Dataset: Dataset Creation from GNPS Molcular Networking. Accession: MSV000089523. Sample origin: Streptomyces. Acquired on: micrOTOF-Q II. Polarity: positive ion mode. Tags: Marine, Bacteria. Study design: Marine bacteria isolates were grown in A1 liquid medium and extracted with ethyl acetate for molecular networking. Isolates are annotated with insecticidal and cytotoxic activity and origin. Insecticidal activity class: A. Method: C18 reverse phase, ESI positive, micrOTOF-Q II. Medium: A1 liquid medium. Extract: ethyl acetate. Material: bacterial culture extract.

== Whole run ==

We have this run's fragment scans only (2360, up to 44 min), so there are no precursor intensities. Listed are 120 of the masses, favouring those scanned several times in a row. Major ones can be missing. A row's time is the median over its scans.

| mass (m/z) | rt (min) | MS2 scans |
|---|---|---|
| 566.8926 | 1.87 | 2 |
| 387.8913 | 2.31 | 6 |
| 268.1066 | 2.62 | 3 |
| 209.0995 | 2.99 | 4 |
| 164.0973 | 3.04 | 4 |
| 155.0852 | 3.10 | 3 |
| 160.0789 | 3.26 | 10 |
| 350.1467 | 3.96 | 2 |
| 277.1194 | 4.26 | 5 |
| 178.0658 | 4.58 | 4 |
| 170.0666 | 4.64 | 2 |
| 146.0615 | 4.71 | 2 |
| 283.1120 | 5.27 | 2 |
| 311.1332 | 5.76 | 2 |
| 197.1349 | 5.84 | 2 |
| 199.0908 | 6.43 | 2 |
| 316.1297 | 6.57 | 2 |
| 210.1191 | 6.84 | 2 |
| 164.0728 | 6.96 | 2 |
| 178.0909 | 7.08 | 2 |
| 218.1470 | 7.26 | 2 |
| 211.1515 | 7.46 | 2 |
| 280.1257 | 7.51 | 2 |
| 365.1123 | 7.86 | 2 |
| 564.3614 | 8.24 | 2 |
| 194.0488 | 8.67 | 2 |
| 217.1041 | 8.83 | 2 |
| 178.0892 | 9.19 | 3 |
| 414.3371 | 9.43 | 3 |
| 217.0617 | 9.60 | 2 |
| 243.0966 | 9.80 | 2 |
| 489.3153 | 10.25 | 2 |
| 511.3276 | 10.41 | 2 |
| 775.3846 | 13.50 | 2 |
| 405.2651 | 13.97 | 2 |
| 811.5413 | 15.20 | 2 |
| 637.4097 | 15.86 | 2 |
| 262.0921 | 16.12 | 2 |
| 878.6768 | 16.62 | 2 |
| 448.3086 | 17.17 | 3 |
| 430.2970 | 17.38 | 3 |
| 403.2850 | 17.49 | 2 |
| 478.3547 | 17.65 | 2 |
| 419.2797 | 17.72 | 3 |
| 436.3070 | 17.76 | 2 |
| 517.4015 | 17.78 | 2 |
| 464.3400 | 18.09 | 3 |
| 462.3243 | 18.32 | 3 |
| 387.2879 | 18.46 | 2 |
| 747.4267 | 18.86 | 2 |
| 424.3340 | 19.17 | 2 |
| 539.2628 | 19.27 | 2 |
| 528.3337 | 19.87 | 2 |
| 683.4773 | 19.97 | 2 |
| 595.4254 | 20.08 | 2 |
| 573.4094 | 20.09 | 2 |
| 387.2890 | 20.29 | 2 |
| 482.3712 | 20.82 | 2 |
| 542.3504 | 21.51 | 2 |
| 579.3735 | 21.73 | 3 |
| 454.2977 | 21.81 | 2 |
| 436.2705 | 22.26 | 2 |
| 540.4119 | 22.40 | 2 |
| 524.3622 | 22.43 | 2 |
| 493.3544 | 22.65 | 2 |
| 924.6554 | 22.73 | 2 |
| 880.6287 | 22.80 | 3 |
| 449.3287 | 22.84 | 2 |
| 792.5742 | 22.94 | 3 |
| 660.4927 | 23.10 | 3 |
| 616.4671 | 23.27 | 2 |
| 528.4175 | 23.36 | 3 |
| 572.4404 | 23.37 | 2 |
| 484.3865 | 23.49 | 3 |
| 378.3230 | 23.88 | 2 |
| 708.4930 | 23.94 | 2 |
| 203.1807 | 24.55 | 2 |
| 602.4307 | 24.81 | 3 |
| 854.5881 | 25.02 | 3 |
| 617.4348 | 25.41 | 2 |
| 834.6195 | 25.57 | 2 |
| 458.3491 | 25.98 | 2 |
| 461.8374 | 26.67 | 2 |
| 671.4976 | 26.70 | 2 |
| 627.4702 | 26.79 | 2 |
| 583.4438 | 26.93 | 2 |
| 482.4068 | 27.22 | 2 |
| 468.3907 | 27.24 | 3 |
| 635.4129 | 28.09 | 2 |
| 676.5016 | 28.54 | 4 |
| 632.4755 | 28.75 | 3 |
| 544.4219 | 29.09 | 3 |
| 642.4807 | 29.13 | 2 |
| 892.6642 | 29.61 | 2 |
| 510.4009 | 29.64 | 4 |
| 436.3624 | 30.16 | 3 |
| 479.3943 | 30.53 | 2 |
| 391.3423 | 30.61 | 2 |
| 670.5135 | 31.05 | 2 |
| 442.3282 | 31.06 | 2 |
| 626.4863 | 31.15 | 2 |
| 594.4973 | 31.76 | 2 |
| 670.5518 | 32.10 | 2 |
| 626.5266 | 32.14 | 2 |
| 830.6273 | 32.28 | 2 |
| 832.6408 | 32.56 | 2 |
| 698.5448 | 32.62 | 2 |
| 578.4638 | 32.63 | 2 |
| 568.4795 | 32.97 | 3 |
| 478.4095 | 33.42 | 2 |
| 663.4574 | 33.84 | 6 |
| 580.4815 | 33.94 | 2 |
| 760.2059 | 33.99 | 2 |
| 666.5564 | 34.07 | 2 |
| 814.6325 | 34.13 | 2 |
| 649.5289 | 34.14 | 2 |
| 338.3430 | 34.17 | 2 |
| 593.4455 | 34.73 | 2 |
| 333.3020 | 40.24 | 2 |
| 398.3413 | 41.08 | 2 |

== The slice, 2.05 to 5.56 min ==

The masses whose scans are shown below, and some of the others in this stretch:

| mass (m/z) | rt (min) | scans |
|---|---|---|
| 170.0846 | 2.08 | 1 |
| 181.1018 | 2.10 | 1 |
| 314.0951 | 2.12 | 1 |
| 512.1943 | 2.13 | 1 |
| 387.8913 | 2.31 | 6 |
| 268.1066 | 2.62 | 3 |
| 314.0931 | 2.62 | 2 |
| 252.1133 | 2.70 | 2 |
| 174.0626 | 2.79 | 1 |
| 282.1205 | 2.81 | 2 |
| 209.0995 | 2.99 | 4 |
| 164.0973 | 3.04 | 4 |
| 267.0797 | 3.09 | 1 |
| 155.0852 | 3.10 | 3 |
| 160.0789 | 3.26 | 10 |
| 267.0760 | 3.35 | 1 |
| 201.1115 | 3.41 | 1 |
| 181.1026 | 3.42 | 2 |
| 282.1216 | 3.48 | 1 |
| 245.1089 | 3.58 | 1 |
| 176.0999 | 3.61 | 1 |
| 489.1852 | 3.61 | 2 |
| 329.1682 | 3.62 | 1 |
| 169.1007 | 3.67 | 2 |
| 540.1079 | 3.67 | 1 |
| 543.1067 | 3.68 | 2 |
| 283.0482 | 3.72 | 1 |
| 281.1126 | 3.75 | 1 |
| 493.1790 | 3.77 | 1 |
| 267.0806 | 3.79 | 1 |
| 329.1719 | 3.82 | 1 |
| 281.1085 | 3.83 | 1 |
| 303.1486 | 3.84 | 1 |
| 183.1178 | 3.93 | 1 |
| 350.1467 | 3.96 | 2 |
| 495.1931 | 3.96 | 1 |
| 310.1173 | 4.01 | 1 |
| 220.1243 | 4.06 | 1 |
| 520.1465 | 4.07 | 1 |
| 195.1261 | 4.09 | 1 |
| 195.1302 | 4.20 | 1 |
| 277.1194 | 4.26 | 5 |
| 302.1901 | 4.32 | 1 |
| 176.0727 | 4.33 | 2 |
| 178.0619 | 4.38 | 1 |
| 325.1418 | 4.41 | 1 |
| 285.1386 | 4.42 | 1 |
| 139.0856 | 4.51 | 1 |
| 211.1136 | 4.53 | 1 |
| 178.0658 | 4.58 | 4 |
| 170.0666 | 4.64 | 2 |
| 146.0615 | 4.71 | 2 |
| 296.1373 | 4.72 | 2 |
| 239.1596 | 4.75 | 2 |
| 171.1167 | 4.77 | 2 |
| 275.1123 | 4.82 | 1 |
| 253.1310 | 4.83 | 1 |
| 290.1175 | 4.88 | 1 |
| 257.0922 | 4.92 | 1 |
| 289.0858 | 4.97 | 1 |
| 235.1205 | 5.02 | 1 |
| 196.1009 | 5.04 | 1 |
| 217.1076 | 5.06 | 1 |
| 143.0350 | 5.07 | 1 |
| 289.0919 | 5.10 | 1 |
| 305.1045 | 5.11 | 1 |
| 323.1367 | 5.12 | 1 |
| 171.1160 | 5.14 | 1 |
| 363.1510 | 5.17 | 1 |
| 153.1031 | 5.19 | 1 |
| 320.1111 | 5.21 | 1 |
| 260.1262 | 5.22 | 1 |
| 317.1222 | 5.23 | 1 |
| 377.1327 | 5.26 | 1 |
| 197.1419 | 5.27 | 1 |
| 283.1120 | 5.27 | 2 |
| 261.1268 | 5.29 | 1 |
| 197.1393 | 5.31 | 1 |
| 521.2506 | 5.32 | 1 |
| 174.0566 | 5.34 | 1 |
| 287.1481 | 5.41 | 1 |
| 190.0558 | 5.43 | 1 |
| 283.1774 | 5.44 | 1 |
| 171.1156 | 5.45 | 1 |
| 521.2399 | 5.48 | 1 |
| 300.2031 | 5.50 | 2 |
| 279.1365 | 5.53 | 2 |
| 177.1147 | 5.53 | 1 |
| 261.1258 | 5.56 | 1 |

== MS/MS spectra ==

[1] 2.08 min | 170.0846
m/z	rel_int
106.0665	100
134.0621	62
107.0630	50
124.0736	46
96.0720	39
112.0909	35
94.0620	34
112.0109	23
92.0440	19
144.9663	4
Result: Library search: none. No confident formula. Losses from the precursor: 2 H2O to 134.0621, CH2O2 + H2O to 106.0665.

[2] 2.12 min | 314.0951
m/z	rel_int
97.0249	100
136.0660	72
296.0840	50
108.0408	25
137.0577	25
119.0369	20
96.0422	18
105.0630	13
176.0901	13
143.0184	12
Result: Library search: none. No confident formula. Losses from the precursor: H2O to 296.0840.

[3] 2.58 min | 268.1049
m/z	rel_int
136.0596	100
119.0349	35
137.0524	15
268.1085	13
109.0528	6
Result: [M+H]+ of C10H13N5O4, probably Adenosine, Nc1ncnc2c1ncn2C1OC(CO)C(O)C1O.
Chance of each structure for C10H13N5O4 [M+H]+: Adenosine, Nc1ncnc2c1ncn2C1OC(CO)C(O)C1O: 0.86; something else: 0.14

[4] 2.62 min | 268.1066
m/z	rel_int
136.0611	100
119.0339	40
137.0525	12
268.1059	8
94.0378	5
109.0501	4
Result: Likely formula C10H13N5O4 ([M+H]+, ion C10H14N5O4+). Class: Purine nucleosides.
Annotated peaks: 268.1059 C10H14N5O4+ precursor; 136.0611 C5H6N5+; 94.0378 C4H4N3+

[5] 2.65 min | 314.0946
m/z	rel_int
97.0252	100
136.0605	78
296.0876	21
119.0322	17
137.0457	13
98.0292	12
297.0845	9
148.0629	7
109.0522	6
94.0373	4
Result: Tentatively 5'-Deoxy-5'-(methylsulfinyl)adenosine, C[S+]([O-])CC1OC(n2cnc3c(N)ncnc32)C(O)C1O or a related isomer (C11H15N5O4S, [M+H]+).
Annotated peaks: 137.0457 C5H5N4O+; 119.0322 C4H7O4+
Chance of each structure for C11H15N5O4S [M+H]+: 5'-Deoxy-5'-(methylsulfinyl)adenosine, C[S+]([O-])CC1OC(n2cnc3c(N)ncnc32)C(O)C1O: 0.32; Nc1ncnc2c1ncn2C1OC(COCS)C(O)C1O: 0.07; COC1C(COS)OC(n2cnc3c(N)ncnc32)C1O: 0.06; Nc1ncnc2c1ncn2C1OC(CO)C(O)C1OCS: 0.05; CSOCC1OC(n2cnc3c(N)ncnc32)C(O)C1O: 0.04; something else: 0.46

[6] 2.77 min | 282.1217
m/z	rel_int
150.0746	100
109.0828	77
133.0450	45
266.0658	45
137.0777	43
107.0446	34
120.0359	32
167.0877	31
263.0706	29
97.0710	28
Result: Best ion formula, uncertain: C11H16N5O4+. Some main peaks are unassigned, so the spectrum may be mixed.

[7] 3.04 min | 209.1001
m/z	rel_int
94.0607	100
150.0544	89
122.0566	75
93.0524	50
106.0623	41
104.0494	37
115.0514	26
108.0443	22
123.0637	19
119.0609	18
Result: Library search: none. No confident formula. Small ions: 93.0524 C3H9O3+.

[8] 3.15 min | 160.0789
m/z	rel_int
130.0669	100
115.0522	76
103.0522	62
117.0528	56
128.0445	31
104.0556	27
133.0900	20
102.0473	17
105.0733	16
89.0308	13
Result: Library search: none. No confident formula. Losses from the precursor: CH2O to 130.0669.

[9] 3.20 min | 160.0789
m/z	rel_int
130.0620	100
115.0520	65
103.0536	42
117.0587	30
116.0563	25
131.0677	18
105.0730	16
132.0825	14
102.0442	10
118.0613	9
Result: The ion is C10H10NO+.

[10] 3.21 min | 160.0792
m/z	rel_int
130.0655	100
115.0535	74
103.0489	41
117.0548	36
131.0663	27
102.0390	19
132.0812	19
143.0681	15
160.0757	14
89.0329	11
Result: Likely formula C10H9NO ([M+H]+, ion C10H10NO+).
Annotated peaks: 160.0757 C10H10NO+ precursor; 132.0812 C9H10N+; 130.0655 C9H8N+; 115.0535 C9H7+

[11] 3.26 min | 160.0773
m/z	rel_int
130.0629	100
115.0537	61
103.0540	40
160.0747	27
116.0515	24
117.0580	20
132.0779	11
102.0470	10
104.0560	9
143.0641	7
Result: Likely formula C10H9NO ([M+H]+, ion C10H10NO+).
Annotated peaks: 160.0747 C10H10NO+ precursor; 130.0629 C9H8N+; 115.0537 C9H7+; 103.0540 C8H7+

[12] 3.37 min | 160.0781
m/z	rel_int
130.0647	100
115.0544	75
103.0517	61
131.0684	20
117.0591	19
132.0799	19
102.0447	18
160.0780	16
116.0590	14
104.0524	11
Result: Likely formula C10H9NO ([M+H]+, ion C10H10NO+).
Annotated peaks: 132.0799 C9H10N+; 130.0647 C9H8N+; 115.0544 C9H7+

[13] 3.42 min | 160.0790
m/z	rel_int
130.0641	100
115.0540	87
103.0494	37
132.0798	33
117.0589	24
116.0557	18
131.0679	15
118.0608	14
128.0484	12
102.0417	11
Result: Likely formula C10H9NO ([M+H]+, ion C10H10NO+).
Annotated peaks: 132.0798 C9H10N+; 130.0641 C9H8N+; 128.0484 C9H6N+; 115.0540 C9H7+

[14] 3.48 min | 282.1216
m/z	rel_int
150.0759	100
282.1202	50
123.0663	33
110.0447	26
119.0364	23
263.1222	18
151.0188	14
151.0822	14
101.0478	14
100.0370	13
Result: The ion is C11H16N5O4+.

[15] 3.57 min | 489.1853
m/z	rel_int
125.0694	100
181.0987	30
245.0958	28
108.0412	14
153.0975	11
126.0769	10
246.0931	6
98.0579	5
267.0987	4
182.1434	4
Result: Best ion formula, uncertain: C20H33N4O6S2+.
Annotated peaks: 246.0931 C14H16NOS+; 125.0694 C6H9N2O+

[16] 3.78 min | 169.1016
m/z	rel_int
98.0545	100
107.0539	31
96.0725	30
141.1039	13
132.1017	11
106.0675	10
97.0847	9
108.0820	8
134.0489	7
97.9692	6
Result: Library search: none. No confident formula. Losses from the precursor: CO to 141.1039.

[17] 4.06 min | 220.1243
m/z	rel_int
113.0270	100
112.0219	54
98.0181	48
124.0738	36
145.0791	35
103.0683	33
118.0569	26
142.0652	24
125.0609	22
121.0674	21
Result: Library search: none. No confident formula.

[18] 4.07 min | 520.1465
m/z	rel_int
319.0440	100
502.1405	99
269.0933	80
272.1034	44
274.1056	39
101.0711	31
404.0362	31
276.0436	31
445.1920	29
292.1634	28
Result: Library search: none. No confident formula. Small ions: 101.0711 C4H9N2O+.

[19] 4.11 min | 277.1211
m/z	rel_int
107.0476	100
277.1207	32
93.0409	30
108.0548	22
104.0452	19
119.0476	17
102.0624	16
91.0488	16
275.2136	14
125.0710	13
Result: Likely formula C14H16N2O4 ([M+H]+, ion C14H17N2O4+). This scan alone may not settle the call.
Annotated peaks: 125.0710 C6H9N2O+; 119.0476 C8H7O+; 107.0476 C7H7O+; 91.0488 C2H7N2O2+

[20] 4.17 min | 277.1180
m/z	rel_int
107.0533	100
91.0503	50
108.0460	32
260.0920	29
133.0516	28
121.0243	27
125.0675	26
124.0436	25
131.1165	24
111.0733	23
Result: Best ion formula, uncertain: C14H17N2O4+. This scan alone may not settle the call.

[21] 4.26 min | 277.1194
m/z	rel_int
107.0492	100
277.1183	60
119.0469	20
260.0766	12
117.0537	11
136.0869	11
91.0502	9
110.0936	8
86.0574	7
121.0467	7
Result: Likely formula C14H16N2O4 ([M+H]+, ion C14H17N2O4+).
Annotated peaks: 277.1183 C14H17N2O4+ precursor; 119.0469 C8H7O+; 117.0537 C5H9O3+; 107.0492 C7H7O+; 91.0502 C2H7N2O2+

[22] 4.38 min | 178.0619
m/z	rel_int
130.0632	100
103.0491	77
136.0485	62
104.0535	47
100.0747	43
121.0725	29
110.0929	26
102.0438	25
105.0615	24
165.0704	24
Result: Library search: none. No confident formula. Losses from the precursor: C2H2O to 136.0485.

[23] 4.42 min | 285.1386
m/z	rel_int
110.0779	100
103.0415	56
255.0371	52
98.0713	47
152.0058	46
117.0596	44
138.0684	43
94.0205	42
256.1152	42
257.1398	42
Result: Best ion formula, uncertain: C15H17N4O2+. This scan alone may not settle the call.

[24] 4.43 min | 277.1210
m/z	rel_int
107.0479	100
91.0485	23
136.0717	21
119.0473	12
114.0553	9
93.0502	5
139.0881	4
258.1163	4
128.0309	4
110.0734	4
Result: Tentatively cyclo(3-Hydroxy-Pro-Tyr), O=C1NC(Cc2ccc(O)cc2)C(=O)N2CC(O)CC12 or a related isomer (C14H16N2O4, [M+H]+).
Annotated peaks: 119.0473 C8H7O+; 114.0553 C5H8NO2+; 107.0479 C7H7O+; 91.0485 C2H7N2O2+
Chance of each structure for C14H16N2O4 [M+H]+: cyclo(3-Hydroxy-Pro-Tyr), O=C1NC(Cc2ccc(O)cc2)C(=O)N2CC(O)CC12: 0.43; something else: 0.57

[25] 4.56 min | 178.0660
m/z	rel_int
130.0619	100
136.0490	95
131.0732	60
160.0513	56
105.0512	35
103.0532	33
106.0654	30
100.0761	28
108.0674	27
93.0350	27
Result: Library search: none. No confident formula. Losses from the precursor: CH4S to 130.0619.

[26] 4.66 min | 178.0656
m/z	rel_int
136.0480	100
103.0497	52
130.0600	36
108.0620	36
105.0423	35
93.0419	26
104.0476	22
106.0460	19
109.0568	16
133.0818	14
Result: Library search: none. No confident formula. Losses from the precursor: CH4S to 130.0600.

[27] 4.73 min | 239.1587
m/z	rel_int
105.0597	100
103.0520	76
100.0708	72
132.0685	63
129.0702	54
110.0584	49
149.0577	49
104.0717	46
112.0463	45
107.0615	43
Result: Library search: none. No confident formula. Small ions: 104.0717 C4H10NO2+.

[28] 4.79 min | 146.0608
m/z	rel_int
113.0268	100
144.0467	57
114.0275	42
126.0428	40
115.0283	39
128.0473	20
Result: Best ion formula, uncertain: C9H8NO+. Some main peaks are unassigned, so the spectrum may be mixed.

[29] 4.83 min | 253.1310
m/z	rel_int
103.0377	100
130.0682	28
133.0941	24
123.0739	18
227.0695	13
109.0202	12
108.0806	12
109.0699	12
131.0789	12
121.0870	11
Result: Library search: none. No confident formula. Losses from the precursor: C5H8O4 to 121.0870. Small ions: 103.0377 C4H7O3+.

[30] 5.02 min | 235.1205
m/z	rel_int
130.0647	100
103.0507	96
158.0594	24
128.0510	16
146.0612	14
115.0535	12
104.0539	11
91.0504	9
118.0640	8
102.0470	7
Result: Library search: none. Candidate ion formulas, none certain: C11H15N4O2+, score 0.65. Under C11H15N4O2+: fragments: 158.0594 C10H8NO+, 146.0612 C9H8NO+, 130.0647 C9H8N+, 118.0640 C8H8N+, 115.0535 C9H7+, 103.0507 C3H7N2O2+, 91.0504 C2H7N2O2+.

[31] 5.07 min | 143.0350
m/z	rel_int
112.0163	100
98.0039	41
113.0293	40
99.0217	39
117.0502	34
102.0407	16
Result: Best ion formula, uncertain: C6H7O4+. Some main peaks are unassigned, so the spectrum may be mixed.

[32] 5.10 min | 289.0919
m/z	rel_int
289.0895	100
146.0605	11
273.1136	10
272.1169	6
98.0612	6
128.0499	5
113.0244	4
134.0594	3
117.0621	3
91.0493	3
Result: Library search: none. No confident formula. Small ions: 113.0244 C5H5O3+, 98.0612 C5H8NO+.

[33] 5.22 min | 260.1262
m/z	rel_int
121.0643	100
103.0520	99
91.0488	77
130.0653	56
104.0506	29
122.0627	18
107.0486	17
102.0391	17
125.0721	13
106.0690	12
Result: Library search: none. Candidate ion formulas, none certain: C10H18N3O5+, score 0.21. Small ions: 125.0721 C6H9N2O+.

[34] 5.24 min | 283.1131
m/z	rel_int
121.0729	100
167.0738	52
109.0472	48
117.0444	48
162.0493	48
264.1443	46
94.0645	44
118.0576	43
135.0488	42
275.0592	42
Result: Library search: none. No confident formula. Small ions: 109.0472 C3H9O4+.

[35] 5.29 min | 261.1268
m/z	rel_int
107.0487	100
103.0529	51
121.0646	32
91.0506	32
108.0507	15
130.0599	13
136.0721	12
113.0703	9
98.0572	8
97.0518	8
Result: Likely cyclo(tyrosyl-prolyl), O=C1NC(Cc2ccc(O)cc2)C(=O)N2CCCC12 or a close isomer (C14H16N2O3, [M+H]+).
Annotated peaks: 121.0646 C8H9O+; 113.0703 C5H9N2O+; 107.0487 C7H7O+; 103.0529 C8H7+; 91.0506 C2H7N2O2+

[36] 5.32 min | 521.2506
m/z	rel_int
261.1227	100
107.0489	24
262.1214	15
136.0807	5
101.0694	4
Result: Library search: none. No confident formula.

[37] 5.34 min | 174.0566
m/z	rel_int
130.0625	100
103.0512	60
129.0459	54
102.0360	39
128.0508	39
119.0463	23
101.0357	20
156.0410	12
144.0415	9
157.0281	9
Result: The ion is C10H8NO2+. Some main peaks are unassigned, so the spectrum may be mixed.

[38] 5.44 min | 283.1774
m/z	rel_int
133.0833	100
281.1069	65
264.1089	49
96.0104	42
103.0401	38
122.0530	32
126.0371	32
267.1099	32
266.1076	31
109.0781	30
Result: Best ion formula, uncertain: C12H27O7+. This ion alone may not settle the call. Some main peaks are unassigned, so the spectrum may be mixed.

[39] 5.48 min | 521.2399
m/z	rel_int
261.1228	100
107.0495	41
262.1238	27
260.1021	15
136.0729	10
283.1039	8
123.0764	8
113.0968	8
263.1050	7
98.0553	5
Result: The ion is C28H33N4O6+. Class: Carboxylic acids and derivatives.
Annotated peaks: 263.1050 C18H15O2+; 261.1228 C14H17N2O3+; 260.1021 C13H14N3O3+; 123.0764 C3H11N2O3+; 113.0968 C7H13O+; 107.0495 C7H7O+

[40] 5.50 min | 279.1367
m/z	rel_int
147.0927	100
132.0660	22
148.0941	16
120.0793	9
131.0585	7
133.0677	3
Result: [M+H]+ of C14H18N2O4, probably alpha-ribazole, Cc1cc2ncn(C3OC(CO)C(O)C3O)c2cc1C.
Annotated peaks: 147.0927 C9H11N2+ from *n1cnc2cc(C)c(C)cc21; 132.0660 C5H10NO3+; 131.0585 C8H7N2+; 120.0793 C8H10N+
Chance of each structure for C14H18N2O4 [M+H]+: alpha-ribazole, Cc1cc2ncn(C3OC(CO)C(O)C3O)c2cc1C: 0.81; something else: 0.19

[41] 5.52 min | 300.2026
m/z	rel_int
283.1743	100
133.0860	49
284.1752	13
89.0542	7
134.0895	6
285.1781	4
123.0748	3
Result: C12H26O7, seen as [M+NH4]+; assigned to Hexaethylene glycol, OCCOCCOCCOCCOCCOCCO.
Annotated peaks: 283.1743 C12H27O7+; 133.0860 C6H13O3+ from *CCOCCOCCO
Chance of each structure for C12H26O7 [M+NH4]+: Hexaethylene glycol, OCCOCCOCCOCCOCCOCCO: 0.93; something else: 0.07

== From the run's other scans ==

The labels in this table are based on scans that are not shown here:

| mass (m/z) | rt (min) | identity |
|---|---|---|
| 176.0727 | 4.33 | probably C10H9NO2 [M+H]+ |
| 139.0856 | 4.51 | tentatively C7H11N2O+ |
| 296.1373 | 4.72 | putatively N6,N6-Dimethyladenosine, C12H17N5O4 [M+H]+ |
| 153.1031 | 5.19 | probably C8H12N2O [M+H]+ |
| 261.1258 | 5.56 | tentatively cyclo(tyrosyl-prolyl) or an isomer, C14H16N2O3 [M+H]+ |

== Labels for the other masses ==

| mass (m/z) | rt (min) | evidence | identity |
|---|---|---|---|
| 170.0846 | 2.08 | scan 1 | unknown |
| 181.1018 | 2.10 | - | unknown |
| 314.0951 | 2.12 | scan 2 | unknown |
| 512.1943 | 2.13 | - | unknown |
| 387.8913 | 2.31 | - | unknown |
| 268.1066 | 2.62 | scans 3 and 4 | likely Adenosine, C10H13N5O4 [M+H]+ |
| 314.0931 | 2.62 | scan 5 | tentatively 5'-Deoxy-5'-(methylsulfinyl)adenosine or an isomer, C11H15N5O4S [M+H]+ |
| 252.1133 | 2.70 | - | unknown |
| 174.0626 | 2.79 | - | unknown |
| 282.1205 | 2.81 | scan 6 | tentatively C11H16N5O4+ (the spectrum may be mixed) |
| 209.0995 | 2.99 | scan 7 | unknown |
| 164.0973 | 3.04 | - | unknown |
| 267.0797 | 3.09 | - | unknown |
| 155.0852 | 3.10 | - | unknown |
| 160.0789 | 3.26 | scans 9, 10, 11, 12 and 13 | probably C10H9NO [M+H]+ |
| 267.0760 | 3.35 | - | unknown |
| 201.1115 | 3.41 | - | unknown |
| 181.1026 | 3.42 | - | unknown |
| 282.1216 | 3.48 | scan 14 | C11H16N5O4+ |
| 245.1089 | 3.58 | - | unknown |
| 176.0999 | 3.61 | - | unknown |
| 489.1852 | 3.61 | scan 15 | tentatively C20H33N4O6S2+ |
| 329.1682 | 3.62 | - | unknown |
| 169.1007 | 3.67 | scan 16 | unknown |
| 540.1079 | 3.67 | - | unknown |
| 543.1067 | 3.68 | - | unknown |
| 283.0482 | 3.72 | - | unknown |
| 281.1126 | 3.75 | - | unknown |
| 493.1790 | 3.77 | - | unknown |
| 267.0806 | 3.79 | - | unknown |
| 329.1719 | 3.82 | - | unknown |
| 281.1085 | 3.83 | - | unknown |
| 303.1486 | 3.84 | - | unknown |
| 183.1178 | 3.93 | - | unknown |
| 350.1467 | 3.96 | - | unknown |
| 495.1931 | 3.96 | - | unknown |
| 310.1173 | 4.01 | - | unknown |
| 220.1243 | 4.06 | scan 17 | unknown |
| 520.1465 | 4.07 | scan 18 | unknown |
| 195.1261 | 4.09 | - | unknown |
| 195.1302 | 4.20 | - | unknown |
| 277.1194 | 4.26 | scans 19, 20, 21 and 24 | tentatively cyclo(3-Hydroxy-Pro-Tyr) or an isomer, C14H16N2O4 [M+H]+ |
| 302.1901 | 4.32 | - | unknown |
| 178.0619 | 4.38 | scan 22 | unknown |
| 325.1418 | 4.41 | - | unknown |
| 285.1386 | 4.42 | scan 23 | tentatively C15H17N4O2+ |
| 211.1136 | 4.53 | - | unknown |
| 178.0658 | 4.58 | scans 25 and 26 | unknown |
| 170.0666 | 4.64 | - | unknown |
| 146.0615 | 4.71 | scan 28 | tentatively C9H8NO+ (the spectrum may be mixed) |
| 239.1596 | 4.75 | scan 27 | unknown |
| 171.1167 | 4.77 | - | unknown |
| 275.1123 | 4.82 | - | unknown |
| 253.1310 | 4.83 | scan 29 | unknown |
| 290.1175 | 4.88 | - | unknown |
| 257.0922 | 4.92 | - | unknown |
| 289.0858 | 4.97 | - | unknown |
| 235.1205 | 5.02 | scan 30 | unknown |
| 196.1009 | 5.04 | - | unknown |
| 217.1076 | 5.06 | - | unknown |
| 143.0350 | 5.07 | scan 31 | tentatively C6H7O4+ (the spectrum may be mixed) |
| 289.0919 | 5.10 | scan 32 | unknown |
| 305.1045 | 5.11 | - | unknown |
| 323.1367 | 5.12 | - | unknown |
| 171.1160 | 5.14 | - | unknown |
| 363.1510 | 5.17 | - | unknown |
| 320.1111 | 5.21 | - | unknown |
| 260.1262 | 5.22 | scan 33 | unknown |
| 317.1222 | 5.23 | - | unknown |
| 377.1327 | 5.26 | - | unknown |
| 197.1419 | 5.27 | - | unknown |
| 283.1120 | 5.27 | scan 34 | unknown |
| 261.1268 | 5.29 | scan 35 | likely cyclo(tyrosyl-prolyl) or an isomer, C14H16N2O3 [M+H]+ |
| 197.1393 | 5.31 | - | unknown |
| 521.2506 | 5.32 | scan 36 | unknown |
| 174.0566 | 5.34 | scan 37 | probably C10H8NO2+ (the spectrum may be mixed) |
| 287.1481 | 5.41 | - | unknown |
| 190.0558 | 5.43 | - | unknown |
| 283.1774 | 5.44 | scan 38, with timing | probably [M+H]+ of the molecule that gives 300.2031 (Hexaethylene glycol), usually a lab contaminant |
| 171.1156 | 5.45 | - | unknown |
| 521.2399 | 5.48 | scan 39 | C28H33N4O6+ |
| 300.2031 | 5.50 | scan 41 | Hexaethylene glycol, C12H26O7 [M+NH4]+, usually a lab contaminant |
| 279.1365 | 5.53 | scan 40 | likely alpha-ribazole, C14H18N2O4 [M+H]+ |
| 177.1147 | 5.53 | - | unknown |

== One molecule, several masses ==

- At 5.50 min, 2 masses probably come from one molecule, Hexaethylene glycol (C12H26O7), usually a lab contaminant: 300.2031 [M+NH4]+ and 283.1774 [M+H]+.